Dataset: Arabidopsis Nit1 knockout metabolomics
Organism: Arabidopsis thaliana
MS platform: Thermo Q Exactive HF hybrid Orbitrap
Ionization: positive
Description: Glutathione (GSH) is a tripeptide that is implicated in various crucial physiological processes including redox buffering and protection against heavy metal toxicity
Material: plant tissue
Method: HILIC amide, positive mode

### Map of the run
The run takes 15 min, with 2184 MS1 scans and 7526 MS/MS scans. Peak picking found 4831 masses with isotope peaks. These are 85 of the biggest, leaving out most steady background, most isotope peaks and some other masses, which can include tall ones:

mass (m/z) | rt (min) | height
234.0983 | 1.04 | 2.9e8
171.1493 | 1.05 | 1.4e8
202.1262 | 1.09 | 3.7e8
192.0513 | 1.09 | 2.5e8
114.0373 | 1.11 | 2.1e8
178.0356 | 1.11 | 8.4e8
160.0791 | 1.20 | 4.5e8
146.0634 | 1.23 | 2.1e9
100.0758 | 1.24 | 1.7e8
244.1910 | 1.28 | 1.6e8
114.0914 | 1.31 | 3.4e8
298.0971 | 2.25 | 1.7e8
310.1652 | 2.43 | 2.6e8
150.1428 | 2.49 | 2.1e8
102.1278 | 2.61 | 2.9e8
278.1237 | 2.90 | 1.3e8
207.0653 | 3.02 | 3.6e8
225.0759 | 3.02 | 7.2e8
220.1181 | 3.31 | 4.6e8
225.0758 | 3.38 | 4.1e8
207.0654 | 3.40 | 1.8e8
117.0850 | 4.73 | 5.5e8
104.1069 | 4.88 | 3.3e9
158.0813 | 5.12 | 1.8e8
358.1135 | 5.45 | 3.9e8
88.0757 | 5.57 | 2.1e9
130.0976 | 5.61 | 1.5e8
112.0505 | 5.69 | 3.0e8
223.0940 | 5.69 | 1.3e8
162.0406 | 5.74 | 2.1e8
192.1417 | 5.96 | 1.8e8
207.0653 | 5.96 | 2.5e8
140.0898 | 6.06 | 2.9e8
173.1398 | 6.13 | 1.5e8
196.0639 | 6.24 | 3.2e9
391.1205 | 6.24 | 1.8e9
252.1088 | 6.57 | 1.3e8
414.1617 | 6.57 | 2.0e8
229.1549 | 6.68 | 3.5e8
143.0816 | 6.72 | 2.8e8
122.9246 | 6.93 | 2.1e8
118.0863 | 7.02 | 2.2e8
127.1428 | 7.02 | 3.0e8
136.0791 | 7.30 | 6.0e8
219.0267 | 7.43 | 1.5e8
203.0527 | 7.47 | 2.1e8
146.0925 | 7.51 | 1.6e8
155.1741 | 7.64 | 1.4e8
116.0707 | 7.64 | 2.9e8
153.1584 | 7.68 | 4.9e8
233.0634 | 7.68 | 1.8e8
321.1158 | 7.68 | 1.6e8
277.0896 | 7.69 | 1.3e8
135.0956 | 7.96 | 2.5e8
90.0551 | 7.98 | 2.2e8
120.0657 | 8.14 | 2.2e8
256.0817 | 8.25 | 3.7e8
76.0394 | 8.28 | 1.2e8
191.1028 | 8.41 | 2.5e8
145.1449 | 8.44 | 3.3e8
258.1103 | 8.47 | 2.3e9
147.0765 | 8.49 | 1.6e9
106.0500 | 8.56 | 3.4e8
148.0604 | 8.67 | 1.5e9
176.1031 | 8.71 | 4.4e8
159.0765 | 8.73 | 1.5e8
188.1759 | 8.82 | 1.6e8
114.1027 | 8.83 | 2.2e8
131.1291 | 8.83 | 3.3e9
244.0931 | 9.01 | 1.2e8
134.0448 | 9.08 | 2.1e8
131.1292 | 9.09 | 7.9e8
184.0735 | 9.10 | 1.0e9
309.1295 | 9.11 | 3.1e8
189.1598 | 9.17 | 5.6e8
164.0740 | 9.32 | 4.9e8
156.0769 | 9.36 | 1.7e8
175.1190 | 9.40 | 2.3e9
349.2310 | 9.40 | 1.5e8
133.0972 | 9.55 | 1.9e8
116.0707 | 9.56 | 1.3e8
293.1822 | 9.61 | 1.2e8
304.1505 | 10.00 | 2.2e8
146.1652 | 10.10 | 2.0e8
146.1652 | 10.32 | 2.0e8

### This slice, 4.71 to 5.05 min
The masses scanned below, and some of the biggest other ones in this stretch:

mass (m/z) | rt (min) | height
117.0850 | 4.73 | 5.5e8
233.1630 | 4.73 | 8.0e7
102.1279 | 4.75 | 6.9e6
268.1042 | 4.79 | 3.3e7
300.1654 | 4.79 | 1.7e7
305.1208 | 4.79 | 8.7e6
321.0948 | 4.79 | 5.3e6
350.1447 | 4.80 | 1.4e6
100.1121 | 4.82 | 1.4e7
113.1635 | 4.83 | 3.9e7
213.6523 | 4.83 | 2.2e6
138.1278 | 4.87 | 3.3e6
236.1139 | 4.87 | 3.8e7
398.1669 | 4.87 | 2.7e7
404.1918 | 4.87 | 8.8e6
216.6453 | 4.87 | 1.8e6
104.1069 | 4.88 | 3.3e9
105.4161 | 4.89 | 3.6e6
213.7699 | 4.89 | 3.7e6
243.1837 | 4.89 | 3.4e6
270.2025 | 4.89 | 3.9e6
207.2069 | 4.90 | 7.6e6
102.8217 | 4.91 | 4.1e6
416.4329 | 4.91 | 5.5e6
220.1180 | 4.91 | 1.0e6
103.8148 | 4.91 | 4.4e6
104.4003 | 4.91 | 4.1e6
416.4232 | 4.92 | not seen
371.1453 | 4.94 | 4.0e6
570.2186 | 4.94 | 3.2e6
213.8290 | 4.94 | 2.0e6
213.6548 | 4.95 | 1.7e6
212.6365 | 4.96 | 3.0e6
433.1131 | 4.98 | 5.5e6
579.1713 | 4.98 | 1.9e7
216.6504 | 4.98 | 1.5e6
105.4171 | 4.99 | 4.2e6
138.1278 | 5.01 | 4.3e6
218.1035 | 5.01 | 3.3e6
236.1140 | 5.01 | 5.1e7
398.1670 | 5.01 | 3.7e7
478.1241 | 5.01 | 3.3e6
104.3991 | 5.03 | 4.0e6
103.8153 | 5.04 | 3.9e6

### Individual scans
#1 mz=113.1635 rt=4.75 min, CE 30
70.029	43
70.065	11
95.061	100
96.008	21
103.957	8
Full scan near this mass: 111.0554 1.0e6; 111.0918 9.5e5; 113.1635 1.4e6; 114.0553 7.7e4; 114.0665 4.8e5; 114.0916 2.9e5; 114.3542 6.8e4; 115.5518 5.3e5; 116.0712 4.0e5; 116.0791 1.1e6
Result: No annotation.

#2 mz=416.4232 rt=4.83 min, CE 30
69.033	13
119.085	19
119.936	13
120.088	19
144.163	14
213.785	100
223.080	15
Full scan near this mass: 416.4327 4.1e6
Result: Fragments with one fitting formula: 119.085 C9H11+, 69.033 C4H5O+.

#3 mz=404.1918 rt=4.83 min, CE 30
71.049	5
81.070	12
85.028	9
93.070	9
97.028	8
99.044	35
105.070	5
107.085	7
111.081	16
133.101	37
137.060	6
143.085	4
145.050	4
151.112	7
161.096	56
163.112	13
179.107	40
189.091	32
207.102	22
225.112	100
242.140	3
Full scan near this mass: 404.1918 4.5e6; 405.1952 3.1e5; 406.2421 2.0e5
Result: Ion C18H30NO9+, likely [M+NH4]+ of C18H26O9; structure open. Estimated probability 1.00.
Annotated peaks: 71.049 C4H7O+; 81.070 C6H9+; 85.028 C4H5O2+; 93.070 C7H9+; 97.028 C5H5O2+; 99.044 C5H7O2+; 105.070 C8H9+; 107.085 C8H11+; 111.081 C7H11O+; 133.101 C10H13+; 137.060 C8H9O2+; 145.050 C6H9O4+; 151.112 C10H15O+; 161.096 C11H13O+; 163.112 C11H15O+; 179.107 C11H15O2+; 189.091 C12H13O2+; 207.102 C12H15O3+; 225.112 C12H17O4+

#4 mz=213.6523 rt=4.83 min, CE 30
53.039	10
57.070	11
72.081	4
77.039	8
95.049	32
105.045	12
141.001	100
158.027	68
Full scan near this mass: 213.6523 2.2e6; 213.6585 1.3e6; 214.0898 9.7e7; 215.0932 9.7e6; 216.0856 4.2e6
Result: No annotation. The spectrum may be mixed.

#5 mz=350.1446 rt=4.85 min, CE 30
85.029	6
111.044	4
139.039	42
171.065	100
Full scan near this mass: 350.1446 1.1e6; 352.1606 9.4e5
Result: Ion C14H24NO9+, likely [M+NH4]+ of C14H20O9; structure open. Estimated probability 0.99. Likely class: Organooxygen compounds.
Annotated peaks: 85.029 C4H5O2+; 139.039 C7H7O3+; 171.065 C8H11O4+
Candidates for C14H20O9 [M+NH4]+, with the chance of each: 0.23 Koaburaside, COc1cc(OC2OC(CO)C(O)C(O)C2O)cc(OC)c1O; 0.10 Leonuriside A, COc1cc(O)cc(OC)c1OC1OC(CO)C(O)C(O)C1O; 0.05 COc1ccc(O)c(OC2OC(CO)C(O)C(O)C2O)c1OC; 0.62 other

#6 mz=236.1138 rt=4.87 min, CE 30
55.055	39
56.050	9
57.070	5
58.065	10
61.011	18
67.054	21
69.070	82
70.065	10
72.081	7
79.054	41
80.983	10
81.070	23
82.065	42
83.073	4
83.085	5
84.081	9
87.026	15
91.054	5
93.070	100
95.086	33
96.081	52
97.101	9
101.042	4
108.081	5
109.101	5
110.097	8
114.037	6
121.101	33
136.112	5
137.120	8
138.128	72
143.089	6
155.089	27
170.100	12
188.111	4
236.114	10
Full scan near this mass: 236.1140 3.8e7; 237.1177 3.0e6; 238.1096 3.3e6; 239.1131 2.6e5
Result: Ion formula probably C10H22NOS2+. Estimated probability 0.58.
Annotated peaks: 55.055 C4H7+; 56.050 C3H6N+; 57.070 C4H9+; 58.065 C3H8N+; 61.011 C2H5S+; 67.054 C5H7+; 69.070 C5H9+; 70.065 C4H8N+; 72.081 C4H10N+; 79.054 C6H7+; 80.983 CH5S2+; 81.070 C6H9+; 82.065 C5H8N+; 83.085 C6H11+; 84.081 C5H10N+; 87.026 C4H7S+; 91.054 C7H7+; 93.070 C7H9+; 95.086 C7H11+; 96.081 C6H10N+; 97.101 C7H13+; 108.081 C7H10N+; 109.101 C8H13+; 110.097 C7H12N+; 114.037 C5H8NS+; 121.101 C9H13+; 136.112 C9H14N+; 138.128 C9H16N+; 143.089 C8H15S+; 155.089 C9H15S+; 170.100 C9H16NS+; 188.111 C9H18NOS+; 236.114 precursor

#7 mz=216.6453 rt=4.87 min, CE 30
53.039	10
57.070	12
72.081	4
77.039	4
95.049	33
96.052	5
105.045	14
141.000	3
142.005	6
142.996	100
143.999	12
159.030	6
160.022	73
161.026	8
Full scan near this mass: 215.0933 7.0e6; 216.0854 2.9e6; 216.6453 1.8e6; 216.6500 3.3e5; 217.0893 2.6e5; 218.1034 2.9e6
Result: Unknown.

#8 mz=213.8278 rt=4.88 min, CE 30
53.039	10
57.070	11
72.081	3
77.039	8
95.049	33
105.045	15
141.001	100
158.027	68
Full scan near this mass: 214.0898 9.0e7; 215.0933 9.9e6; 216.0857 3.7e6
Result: Unknown.

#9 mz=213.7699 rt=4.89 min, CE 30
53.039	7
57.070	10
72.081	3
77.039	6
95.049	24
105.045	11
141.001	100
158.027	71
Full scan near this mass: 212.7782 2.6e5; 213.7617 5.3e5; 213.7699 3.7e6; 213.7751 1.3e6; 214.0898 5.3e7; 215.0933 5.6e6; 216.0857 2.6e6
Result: Unassigned. The spectrum may be mixed.

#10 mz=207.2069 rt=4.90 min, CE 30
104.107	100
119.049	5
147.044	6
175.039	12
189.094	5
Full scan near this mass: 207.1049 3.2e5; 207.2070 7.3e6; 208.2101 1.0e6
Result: The ion is C10H27N2O2+. Estimated probability 0.98.
Annotated peaks: 104.107 C5H14NO+

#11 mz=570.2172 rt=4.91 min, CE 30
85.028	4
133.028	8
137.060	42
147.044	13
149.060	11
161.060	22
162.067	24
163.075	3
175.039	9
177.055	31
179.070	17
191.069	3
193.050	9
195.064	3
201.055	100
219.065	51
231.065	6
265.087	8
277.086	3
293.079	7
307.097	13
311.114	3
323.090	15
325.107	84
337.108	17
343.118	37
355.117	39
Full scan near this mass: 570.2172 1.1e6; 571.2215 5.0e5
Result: Ion C26H36NO13+, likely [M+NH4]+ of C26H32O13; structure open. Estimated probability 0.99.
Annotated peaks: 133.028 C8H5O2+; 137.060 C8H9O2+; 147.044 C9H7O2+; 149.060 C9H9O2+; 161.060 C10H9O2+; 162.067 C10H10O2+•; 175.039 C10H7O3+; 177.055 C10H9O3+; 179.070 C10H11O3+; 193.050 C10H9O4+; 201.055 C12H9O3+; 219.065 C12H11O4+; 231.065 C13H11O4+; 265.087 C17H13O3+; 307.097 C19H15O4+; 343.118 C19H19O6+
Candidates for C26H32O13 [M+NH4]+, with the chance of each: 0.08 COc1cc(C=CC(=O)O)ccc1OC(CO)C(O)c1ccc(OC2OC(CO)C(O)C(O)C2O)c(OC)c1; 0.05 COc1cc(C(OC2OC(CO)C(O)C(O)C2O)C(CO)Oc2ccc(C=CC(=O)O)cc2OC)ccc1O (in silico); 0.87 other

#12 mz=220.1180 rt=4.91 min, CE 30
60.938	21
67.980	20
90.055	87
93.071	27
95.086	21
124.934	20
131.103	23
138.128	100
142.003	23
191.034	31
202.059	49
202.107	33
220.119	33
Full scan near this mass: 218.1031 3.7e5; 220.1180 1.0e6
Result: The ion is C9H18NO5+.

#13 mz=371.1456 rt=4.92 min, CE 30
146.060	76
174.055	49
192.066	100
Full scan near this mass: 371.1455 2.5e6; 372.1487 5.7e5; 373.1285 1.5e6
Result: Ion C16H23N2O8+, likely [M+NH4]+ of C16H19NO8; structure open. Estimated probability 0.99.
Annotated peaks: 146.060 C9H8NO+; 174.055 C10H8NO2+; 192.066 C10H10NO3+
Candidates for C16H19NO8 [M+NH4]+, with the chance of each: 0.35 2-oxindole-3-acetyl-glucose, O=C(CC1C(=O)Nc2ccccc21)OC1OC(CO)C(O)C(O)C1O; 0.03 O=C(O)Cc1cn(OC2OC(CO)C(O)C(O)C2O)c2ccccc12; 0.03 O=C(O)CC1C(=O)N(C2OC(CO)C(O)C(O)C2O)c2ccccc21; 0.59 other

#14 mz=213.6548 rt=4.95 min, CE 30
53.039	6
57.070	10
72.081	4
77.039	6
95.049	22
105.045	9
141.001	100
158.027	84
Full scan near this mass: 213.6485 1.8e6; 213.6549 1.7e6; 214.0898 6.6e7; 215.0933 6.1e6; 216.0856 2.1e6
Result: Unassigned. The spectrum may be mixed.

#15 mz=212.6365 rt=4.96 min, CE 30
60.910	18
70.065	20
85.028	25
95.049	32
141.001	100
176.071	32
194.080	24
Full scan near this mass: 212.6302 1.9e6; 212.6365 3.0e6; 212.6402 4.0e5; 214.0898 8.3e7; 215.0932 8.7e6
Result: No confident match or formula.

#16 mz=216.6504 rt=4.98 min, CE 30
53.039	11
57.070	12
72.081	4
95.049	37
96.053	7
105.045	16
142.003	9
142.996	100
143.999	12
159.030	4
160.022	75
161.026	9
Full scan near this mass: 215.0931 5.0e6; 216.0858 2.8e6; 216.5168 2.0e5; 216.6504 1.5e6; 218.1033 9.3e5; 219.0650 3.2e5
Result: Not annotated.

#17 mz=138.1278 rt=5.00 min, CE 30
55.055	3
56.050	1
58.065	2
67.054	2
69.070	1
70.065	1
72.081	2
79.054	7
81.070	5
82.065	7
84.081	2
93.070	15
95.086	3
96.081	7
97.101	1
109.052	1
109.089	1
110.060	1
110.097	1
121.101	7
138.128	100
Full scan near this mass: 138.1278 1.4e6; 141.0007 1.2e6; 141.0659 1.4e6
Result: The ion is C9H16N+. Estimated probability 0.98.
Annotated peaks: 55.055 C4H7+; 56.050 C3H6N+; 58.065 C3H8N+; 67.054 C5H7+; 69.070 C5H9+; 70.065 C4H8N+; 72.081 C4H10N+; 79.054 C6H7+; 81.070 C6H9+; 82.065 C5H8N+; 84.081 C5H10N+; 93.070 C7H9+; 95.086 C7H11+; 96.081 C6H10N+; 97.101 C7H13+; 110.097 C7H12N+; 121.101 C9H13+; 138.128 precursor

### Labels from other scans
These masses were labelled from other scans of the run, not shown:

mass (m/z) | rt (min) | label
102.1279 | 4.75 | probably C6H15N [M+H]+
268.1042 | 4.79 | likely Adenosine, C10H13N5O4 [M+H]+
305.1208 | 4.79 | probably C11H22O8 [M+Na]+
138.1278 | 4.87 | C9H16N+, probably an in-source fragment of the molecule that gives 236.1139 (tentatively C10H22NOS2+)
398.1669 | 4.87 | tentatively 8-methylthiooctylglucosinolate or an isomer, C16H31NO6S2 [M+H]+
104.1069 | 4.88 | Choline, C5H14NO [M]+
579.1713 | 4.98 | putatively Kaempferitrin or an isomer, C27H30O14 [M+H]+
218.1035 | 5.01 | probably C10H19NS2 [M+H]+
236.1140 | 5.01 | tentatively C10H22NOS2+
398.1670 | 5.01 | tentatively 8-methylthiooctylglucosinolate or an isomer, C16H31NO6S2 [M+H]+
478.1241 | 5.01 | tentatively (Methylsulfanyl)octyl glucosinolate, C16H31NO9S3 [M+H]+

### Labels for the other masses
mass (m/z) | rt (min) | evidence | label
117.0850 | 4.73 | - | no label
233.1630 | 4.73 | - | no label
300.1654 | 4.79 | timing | probably [M+NH4]+ of the molecule that gives 305.1208 (C11H22O8)
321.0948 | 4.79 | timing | probably [M+K]+ of the molecule that gives 305.1208 (C11H22O8)
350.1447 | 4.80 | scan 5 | probably C14H20O9 [M+NH4]+
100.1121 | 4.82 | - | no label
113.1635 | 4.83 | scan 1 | no label
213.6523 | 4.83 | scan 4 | no label
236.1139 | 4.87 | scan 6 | tentatively C10H22NOS2+
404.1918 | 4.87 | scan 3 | probably C18H26O9 [M+NH4]+
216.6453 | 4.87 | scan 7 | no label
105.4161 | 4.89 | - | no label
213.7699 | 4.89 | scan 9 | no label
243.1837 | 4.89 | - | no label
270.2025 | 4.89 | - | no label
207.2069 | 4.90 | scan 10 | C10H27N2O2+
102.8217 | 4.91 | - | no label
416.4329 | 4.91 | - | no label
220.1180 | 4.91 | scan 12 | probably C9H18NO5+
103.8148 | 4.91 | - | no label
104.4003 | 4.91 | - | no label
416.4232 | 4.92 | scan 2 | no label
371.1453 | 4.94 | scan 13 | probably C16H19NO8 [M+NH4]+
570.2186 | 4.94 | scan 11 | probably C26H32O13 [M+NH4]+
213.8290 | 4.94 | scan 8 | no label
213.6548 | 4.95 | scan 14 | no label
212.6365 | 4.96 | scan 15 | no label
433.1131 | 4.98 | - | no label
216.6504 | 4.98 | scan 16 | no label
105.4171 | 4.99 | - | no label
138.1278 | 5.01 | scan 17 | C9H16N+
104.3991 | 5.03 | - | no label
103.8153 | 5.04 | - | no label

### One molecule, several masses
- At 4.79 min, 3 masses probably come from one molecule, C11H22O8: 305.1208 [M+Na]+, 300.1654 [M+NH4]+ and 321.0948 [M+K]+.